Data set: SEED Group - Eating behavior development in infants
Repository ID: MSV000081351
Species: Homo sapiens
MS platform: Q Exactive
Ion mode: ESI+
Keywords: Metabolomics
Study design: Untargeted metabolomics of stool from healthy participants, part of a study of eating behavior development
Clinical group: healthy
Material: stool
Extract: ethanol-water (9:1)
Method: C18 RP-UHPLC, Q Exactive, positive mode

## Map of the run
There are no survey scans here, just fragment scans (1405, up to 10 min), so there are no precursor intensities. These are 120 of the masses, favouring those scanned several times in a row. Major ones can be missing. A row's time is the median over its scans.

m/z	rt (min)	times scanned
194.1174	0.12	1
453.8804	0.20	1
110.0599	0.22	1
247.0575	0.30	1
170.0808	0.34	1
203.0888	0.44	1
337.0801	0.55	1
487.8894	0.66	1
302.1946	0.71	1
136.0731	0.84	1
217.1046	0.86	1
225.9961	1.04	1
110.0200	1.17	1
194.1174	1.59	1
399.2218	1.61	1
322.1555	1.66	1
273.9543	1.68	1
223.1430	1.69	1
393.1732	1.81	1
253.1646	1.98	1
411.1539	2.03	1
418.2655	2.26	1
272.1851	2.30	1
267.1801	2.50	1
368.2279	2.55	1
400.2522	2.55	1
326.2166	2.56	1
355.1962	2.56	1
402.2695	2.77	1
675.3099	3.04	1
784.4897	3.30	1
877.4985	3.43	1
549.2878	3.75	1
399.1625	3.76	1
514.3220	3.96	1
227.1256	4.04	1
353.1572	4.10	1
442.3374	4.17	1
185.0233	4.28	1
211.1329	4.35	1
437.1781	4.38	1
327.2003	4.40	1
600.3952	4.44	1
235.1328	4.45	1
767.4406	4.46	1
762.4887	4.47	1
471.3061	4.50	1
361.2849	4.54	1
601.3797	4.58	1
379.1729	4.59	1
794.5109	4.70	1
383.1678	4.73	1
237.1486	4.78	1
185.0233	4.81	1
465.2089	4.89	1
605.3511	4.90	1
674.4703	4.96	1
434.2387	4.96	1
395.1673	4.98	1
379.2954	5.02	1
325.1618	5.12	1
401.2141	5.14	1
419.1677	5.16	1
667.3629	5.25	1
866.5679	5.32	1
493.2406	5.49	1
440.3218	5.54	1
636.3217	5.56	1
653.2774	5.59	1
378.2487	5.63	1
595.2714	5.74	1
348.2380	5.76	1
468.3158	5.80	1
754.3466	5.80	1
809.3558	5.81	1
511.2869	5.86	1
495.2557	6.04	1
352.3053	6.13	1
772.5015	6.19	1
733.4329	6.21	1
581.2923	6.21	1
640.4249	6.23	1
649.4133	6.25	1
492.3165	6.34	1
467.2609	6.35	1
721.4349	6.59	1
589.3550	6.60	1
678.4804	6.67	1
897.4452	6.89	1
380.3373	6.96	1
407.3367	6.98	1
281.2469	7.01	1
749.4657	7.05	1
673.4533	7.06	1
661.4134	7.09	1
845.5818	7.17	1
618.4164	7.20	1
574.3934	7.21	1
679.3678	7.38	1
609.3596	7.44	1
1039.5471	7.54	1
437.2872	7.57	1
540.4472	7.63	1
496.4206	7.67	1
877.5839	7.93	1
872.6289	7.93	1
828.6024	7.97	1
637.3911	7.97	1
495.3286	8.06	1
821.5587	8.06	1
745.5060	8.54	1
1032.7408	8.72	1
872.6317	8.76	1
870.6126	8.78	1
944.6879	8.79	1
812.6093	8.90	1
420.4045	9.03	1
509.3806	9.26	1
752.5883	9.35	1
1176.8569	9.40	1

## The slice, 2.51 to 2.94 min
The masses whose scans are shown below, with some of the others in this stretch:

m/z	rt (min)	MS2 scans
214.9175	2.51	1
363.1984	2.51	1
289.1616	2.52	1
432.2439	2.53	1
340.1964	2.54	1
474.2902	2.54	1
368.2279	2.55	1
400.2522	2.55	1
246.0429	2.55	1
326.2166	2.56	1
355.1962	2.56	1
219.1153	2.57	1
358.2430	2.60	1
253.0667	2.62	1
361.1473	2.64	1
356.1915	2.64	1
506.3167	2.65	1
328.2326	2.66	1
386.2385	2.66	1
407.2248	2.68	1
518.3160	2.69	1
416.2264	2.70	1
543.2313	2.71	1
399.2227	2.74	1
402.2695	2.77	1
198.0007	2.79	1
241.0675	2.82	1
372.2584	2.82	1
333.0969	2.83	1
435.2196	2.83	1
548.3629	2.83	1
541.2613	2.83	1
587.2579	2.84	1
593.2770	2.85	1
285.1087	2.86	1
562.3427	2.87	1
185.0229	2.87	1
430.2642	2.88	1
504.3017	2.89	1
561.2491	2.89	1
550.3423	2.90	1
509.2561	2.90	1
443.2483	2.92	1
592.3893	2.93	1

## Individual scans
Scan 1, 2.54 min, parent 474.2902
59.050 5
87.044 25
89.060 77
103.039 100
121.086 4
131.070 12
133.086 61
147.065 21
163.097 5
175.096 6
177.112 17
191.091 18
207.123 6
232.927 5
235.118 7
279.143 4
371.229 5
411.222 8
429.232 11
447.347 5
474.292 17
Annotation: Ion C20H44NO11+, likely [M+NH4]+ of C20H40O11; structure open. Estimated probability 0.97.
Annotated peaks:
- 59.050 C3H7O+
- 87.044 C4H7O2+
- 89.060 C4H9O2+
- 103.039 C4H7O3+
- 121.086 C5H13O3+
- 131.070 C6H11O3+
- 147.065 C6H11O4+
- 163.097 C7H15O4+
- 175.096 C8H15O4+
- 177.112 C8H17O4+
- 191.091 C8H15O5+
- 207.123 C9H19O5+
- 235.118 C10H19O6+
- 371.229 C16H35O9+
- 411.222 C18H35O10+
- 429.232 C18H37O11+
- 474.292 precursor
Candidates for C20H40O11 [M+NH4]+, with the chance of each:
- 0.19 CCOC(=O)COCCOCCOCCOCCOCCOCCOCCOCCO (in silico)
- 0.81 none of these

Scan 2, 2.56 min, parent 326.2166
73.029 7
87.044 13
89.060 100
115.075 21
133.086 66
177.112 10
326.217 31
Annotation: Ion C14H32NO7+, likely [M+NH4]+ of C14H28O7; structure open. Estimated probability 0.93.
Annotated peaks:
- 73.029 C3H5O2+
- 87.044 C4H7O2+
- 89.060 C4H9O2+
- 115.075 C6H11O2+
- 177.112 C8H17O4+
- 326.217 precursor
Candidates, with the chance of each:
- 0.45 21-Crown-7, C1COCCOCCOCCOCCOCCOCCO1 as [M+NH4]+
- 0.12 C=COCCOCCOCCOCCOCCOCCO as [M+NH4]+
- 0.07 2-methyl-1,3,6,9,12,15,18-heptaoxacycloicosane, CC1OCCOCCOCCOCCOCCOCCO1 as [M+NH4]+
- 0.03 NCCOCCOCCOCCOCCOCCOCCO as [M+H]+
- 0.33 none of these

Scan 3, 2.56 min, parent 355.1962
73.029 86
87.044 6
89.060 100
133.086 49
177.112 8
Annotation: Ion C15H31O9+, likely [M+H]+ of C15H30O9; structure open. Estimated probability 0.98. Likely class: Carboxylic acids and derivatives.
Annotated peaks:
- 73.029 C3H5O2+
- 87.044 C4H7O2+
- 89.060 C4H9O2+
- 177.112 C8H17O4+
Candidates for C15H30O9 [M+H]+, with the chance of each:
- 0.22 O=COCCOCCOCCOCCOCCOCCOCCO (in silico)
- 0.78 none of these

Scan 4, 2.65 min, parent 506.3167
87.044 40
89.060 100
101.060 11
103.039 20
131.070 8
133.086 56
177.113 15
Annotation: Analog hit: undecaethylene glycol | OCCOCCOCCOCCOCCOCCOCCOCCOCCOCCOCCO | [M+NH4]+ | delta -14.0157 | -CH2. Formula C21H44O12, [M+NH4]+. Suggests one CH2 fewer (demethylated form or lower homolog). The scaffold is a hypothesis.
Annotated peaks:
- 87.044 C4H7O2+
- 89.060 C4H9O2+
- 131.070 C6H11O3+
- 177.113 C8H17O4+

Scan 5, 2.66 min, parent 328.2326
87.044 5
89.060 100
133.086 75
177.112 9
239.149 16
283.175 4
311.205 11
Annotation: Ion C14H34NO7+, likely [M+NH4]+ of C14H30O7; structure open. Estimated probability 0.94. Likely class: Organooxygen compounds.
Annotated peaks:
- 87.044 C4H7O2+
- 89.060 C4H9O2+
- 177.112 C8H17O4+
- 239.149 C10H23O6+
- 283.175 C12H27O7+
- 311.205 C14H31O7+
Candidates for C14H30O7 [M+NH4]+, with the chance of each:
- 0.48 CCOCCOCCOCCOCCOCCOCCO
- 0.03 CCC(O)COCCOCCOCCOCCOCCO
- 0.49 none of these

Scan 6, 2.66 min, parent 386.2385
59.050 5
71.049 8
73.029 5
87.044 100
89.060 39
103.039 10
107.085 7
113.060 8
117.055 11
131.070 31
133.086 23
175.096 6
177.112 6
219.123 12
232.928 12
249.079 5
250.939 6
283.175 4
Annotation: Ion C16H36NO9+, likely [M+NH4]+ of C16H32O9; structure open. Estimated probability 0.93.
Annotated peaks:
- 59.050 C3H7O+
- 71.049 C4H7O+
- 73.029 C3H5O2+
- 87.044 C4H7O2+
- 89.060 C4H9O2+
- 103.039 C4H7O3+
- 107.085 C8H11+
- 113.060 C6H9O2+
- 117.055 C5H9O3+
- 131.070 C6H11O3+
- 175.096 C8H15O4+
- 177.112 C8H17O4+
- 283.175 C12H27O7+

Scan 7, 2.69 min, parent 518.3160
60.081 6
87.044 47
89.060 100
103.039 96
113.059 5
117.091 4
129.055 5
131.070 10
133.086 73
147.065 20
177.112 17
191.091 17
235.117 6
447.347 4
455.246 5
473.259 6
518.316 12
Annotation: Ion C22H48NO12+, likely [M+NH4]+ of C22H44O12; structure open. Estimated probability 0.92. Likely class: Carboxylic acids and derivatives.
Annotated peaks:
- 87.044 C4H7O2+
- 89.060 C4H9O2+
- 103.039 C4H7O3+
- 113.059 C6H9O2+
- 117.091 C6H13O2+
- 129.055 C6H9O3+
- 131.070 C6H11O3+
- 147.065 C6H11O4+
- 177.112 C8H17O4+
- 191.091 C8H15O5+
- 235.117 C10H19O6+
- 455.246 C20H39O11+
- 473.259 C20H41O12+
- 518.316 precursor
Candidates for C22H44O12 [M+NH4]+, with the chance of each:
- 0.20 CCOC(=O)COCCOCCOCCOCCOCCOCCOCCOCCOCCO (in silico)
- 0.03 COC(=O)CCOCCOCCOCCOCCOCCOCCOCCOCCOCCO
- 0.77 none of these

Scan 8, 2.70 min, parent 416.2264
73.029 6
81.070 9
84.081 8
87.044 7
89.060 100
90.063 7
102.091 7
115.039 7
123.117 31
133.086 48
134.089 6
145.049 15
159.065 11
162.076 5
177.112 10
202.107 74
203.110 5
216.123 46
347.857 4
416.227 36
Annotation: Ion C20H34NO8+, likely [M+H]+ of C20H33NO8; structure open. Estimated probability 0.93.
Annotated peaks:
- 73.029 C3H5O2+
- 81.070 C6H9+
- 84.081 C5H10N+
- 87.044 C4H7O2+
- 89.060 C4H9O2+
- 102.091 C5H12NO+
- 115.039 C5H7O3+
- 123.117 C9H15+
- 145.049 C6H9O4+
- 159.065 C7H11O4+
- 162.076 C6H12NO4+
- 177.112 C8H17O4+
- 202.107 C9H16NO4+
- 216.123 C10H18NO4+
- 416.227 precursor

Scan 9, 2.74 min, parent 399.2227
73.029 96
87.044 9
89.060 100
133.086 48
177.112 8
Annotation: Ion C17H35O10+, likely [M+H]+ of C17H34O10; structure open. Estimated probability 0.93.
Annotated peaks:
- 73.029 C3H5O2+
- 87.044 C4H7O2+
- 89.060 C4H9O2+
- 177.112 C8H17O4+
Candidates for C17H34O10 [M+H]+, with the chance of each:
- 0.17 O=COCCOCCOCCOCCOCCOCCOCCOCCO (in silico)
- 0.15 O=C(O)CCOCCOCCOCCOCCOCCOCCOCCO
- 0.68 none of these

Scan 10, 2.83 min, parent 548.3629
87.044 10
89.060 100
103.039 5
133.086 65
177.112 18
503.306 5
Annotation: Ion C24H54NO12+, likely [M+NH4]+ of C24H50O12; structure open. Estimated probability 0.94. Likely class: Organooxygen compounds.
Annotated peaks:
- 87.044 C4H7O2+
- 89.060 C4H9O2+
- 103.039 C4H7O3+
- 177.112 C8H17O4+
- 503.306 C22H47O12+
Candidates for C24H50O12 [M+NH4]+, with the chance of each:
- 0.13 CCOCCOCCOCCOCCOCCOCCOCCOCCOCCOCCOCCO (in silico)
- 0.87 none of these

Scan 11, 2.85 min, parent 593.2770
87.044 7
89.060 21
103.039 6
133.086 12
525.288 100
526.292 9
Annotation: Candidate ion formulas, none certain: C31H45O9S+, score 0.33. Fragments with one fitting formula: 103.039 C4H7O3+, 89.060 C4H9O2+, 87.044 C4H7O2+. Often a marker: 89.060 (polyethylene glycol unit); isomers are possible.

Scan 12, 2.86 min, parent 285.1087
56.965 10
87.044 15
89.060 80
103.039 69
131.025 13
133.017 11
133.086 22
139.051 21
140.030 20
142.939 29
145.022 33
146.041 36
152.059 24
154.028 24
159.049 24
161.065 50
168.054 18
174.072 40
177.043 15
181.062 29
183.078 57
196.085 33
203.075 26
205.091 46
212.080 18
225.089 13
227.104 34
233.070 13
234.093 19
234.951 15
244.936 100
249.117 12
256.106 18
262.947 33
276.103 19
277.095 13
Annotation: Neutral losses: C6H10O4 to 139.051. Fragments with one fitting formula: 103.039 C4H7O3+, 89.060 C4H9O2+, 87.044 C4H7O2+. Often a marker: 89.060 (polyethylene glycol unit); isomers are possible.

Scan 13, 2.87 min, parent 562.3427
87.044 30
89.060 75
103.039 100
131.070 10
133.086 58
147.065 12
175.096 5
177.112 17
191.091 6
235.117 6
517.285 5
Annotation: Ion C24H52NO13+, likely [M+NH4]+ of C24H48O13; structure open. Estimated probability 0.99. Likely class: Carboxylic acids and derivatives.
Annotated peaks:
- 87.044 C4H7O2+
- 89.060 C4H9O2+
- 103.039 C4H7O3+
- 131.070 C6H11O3+
- 147.065 C6H11O4+
- 175.096 C8H15O4+
- 177.112 C8H17O4+
- 191.091 C8H15O5+
- 235.117 C10H19O6+
- 517.285 C22H45O13+
Candidates for C24H48O13 [M+NH4]+, with the chance of each:
- 0.19 CCOC(=O)COCCOCCOCCOCCOCCOCCOCCOCCOCCOCCO (in silico)
- 0.03 COC(=O)CCOCCOCCOCCOCCOCCOCCOCCOCCOCCOCCO
- 0.78 none of these

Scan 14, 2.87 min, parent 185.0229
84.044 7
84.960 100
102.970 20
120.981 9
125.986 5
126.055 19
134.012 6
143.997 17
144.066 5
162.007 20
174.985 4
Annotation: Reads as calcium adduct ion (CaC5H9N2O3+). Estimated probability 0.68.

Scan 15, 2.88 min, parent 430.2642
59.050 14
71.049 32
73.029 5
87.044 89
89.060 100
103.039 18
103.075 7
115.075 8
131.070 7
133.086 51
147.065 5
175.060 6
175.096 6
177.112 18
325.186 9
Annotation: Ion C18H40NO10+, likely [M+NH4]+ of C18H36O10; structure open. Estimated probability 0.93. Likely class: Organooxygen compounds.
Annotated peaks:
- 59.050 C3H7O+
- 71.049 C4H7O+
- 73.029 C3H5O2+
- 87.044 C4H7O2+
- 89.060 C4H9O2+
- 103.039 C4H7O3+
- 103.075 C5H11O2+
- 115.075 C6H11O2+
- 131.070 C6H11O3+
- 147.065 C6H11O4+
- 175.060 C7H11O5+
- 175.096 C8H15O4+
- 177.112 C8H17O4+
- 325.186 C14H29O8+
Candidates for C18H36O10 [M+NH4]+, with the chance of each:
- 0.10 COC(=O)CCOCCOCCOCCOCCOCCOCCOCCO
- 0.06 O=C(O)CCCOCCOCCOCCOCCOCCOCCOCCO (in silico)
- 0.03 CC(=O)C(O)COCCOCCOCCOCCOCCOCCOCCO (in silico)
- 0.81 none of these

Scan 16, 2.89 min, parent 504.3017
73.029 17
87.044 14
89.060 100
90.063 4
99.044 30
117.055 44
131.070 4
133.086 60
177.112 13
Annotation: Ion C21H46NO12+, likely [M+NH4]+ of C21H42O12; structure open. Estimated probability 0.95.
Annotated peaks:
- 73.029 C3H5O2+
- 87.044 C4H7O2+
- 89.060 C4H9O2+
- 99.044 C5H7O2+
- 117.055 C5H9O3+
- 131.070 C6H11O3+
- 177.112 C8H17O4+
Candidates for C21H42O12 [M+NH4]+, with the chance of each:
- 0.14 O=C(O)CCOCCOCCOCCOCCOCCOCCOCCOCCOCCO
- 0.07 COC(=O)COCCOCCOCCOCCOCCOCCOCCOCCOCCO
- 0.79 none of these

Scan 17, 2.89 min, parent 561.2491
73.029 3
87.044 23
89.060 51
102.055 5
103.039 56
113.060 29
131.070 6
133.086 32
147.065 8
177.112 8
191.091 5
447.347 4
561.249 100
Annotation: Candidate ion formulas, none certain: C21H41N2O15+, score 0.51; C33H37O8+, score 0.28. If C21H41N2O15+: fragment formulas: 191.091 C8H15O5+, 177.112 C8H17O4+, 147.065 C6H11O4+, 131.070 C6H11O3+, 113.060 C6H9O2+, 103.039 C4H7O3+, 102.055 C4H8NO2+, 89.060 C4H9O2+, 87.044 C4H7O2+, 73.029 C3H5O2+.

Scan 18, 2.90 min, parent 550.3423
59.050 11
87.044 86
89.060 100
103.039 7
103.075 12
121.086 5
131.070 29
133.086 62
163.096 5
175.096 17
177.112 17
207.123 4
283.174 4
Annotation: Ion C23H52NO13+, likely [M+NH4]+ of C23H48O13; structure open. Estimated probability 0.88.
Annotated peaks:
- 59.050 C3H7O+
- 87.044 C4H7O2+
- 89.060 C4H9O2+
- 103.039 C4H7O3+
- 103.075 C5H11O2+
- 121.086 C5H13O3+
- 131.070 C6H11O3+
- 163.096 C7H15O4+
- 175.096 C8H15O4+
- 177.112 C8H17O4+
- 207.123 C9H19O5+
- 283.174 C12H27O7+

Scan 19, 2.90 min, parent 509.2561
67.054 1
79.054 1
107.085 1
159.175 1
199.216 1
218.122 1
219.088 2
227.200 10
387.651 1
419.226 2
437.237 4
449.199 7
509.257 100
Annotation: Comes out with scan 16, and together they fit one molecule, C21H42O12, as [M+NH4]+ there and [M+Na]+ here. So this ion is probably C21H42NaO12+.
Annotated peaks:
- 67.054 C5H7+
- 79.054 C6H7+
- 107.085 C8H11+
- 159.175 C10H23O+
- 227.200 C14H27O2+
- 449.199 C18H34NaO11+
- 509.257 precursor

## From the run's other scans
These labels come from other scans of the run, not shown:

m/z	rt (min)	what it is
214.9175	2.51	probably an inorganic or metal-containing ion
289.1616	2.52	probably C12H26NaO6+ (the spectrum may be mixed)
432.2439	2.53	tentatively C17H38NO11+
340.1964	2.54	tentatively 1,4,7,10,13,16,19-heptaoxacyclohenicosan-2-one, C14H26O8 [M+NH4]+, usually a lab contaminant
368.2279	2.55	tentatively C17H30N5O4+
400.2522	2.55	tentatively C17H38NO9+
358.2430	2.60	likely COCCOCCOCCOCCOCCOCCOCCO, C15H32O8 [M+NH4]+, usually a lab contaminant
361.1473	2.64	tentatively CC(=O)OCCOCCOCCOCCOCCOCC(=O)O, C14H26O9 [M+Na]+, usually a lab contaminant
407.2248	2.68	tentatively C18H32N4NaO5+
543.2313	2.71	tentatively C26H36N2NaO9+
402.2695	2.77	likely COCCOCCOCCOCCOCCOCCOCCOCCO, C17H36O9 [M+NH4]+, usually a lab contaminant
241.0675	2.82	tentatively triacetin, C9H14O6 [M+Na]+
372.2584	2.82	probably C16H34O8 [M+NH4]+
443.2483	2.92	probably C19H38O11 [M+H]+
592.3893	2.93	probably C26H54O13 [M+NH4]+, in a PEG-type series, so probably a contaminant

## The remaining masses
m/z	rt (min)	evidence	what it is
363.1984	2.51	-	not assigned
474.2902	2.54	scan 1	probably C20H40O11 [M+NH4]+, in a PEG-type series, so probably a contaminant
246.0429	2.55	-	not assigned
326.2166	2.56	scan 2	probably C14H28O7 [M+NH4]+
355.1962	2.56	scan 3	probably C15H30O9 [M+H]+
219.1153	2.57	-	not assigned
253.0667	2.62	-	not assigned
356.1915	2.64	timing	probably [M+NH4]+ of the molecule that gives 361.1473 (tentatively CC(=O)OCCOCCOCCOCCOCCOCC(=O)O), usually a lab contaminant
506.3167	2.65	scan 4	probably C21H44O12 [M+NH4]+
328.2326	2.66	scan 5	probably C14H30O7 [M+NH4]+
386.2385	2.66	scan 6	probably C16H32O9 [M+NH4]+
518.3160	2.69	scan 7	probably C22H44O12 [M+NH4]+, in a PEG-type series, so probably a contaminant
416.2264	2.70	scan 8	probably C20H33NO8 [M+H]+
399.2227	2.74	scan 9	probably C17H34O10 [M+H]+
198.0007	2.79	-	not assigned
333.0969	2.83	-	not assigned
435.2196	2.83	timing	probably [M+Na]+ of the molecule that gives 430.2642 (C18H36O10)
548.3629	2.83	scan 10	probably C24H50O12 [M+NH4]+, in a PEG-type series, so probably a contaminant
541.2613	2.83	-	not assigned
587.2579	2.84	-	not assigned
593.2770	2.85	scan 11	not assigned
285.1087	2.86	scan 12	not assigned
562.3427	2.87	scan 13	probably C24H48O13 [M+NH4]+, in a PEG-type series, so probably a contaminant
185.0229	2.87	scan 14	probably a calcium adduct ion
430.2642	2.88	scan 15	probably C18H36O10 [M+NH4]+
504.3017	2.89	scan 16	probably C21H42O12 [M+NH4]+
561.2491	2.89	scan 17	not assigned
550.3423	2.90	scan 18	probably C23H48O13 [M+NH4]+
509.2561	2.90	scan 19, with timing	probably [M+Na]+ of the molecule that gives 504.3017 (C21H42O12)

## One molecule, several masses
- At 2.64 min, 2 masses probably come from one molecule, tentatively CC(=O)OCCOCCOCCOCCOCCOCC(=O)O (C14H26O9), usually a lab contaminant: 361.1473 [M+Na]+ and 356.1915 [M+NH4]+.
- At 2.88 min, 2 masses probably come from one molecule, C18H36O10: 430.2642 [M+NH4]+ and 435.2196 [M+Na]+.
- At 2.89 min, 2 masses probably come from one molecule, C21H42O12: 504.3017 [M+NH4]+ and 509.2561 [M+Na]+.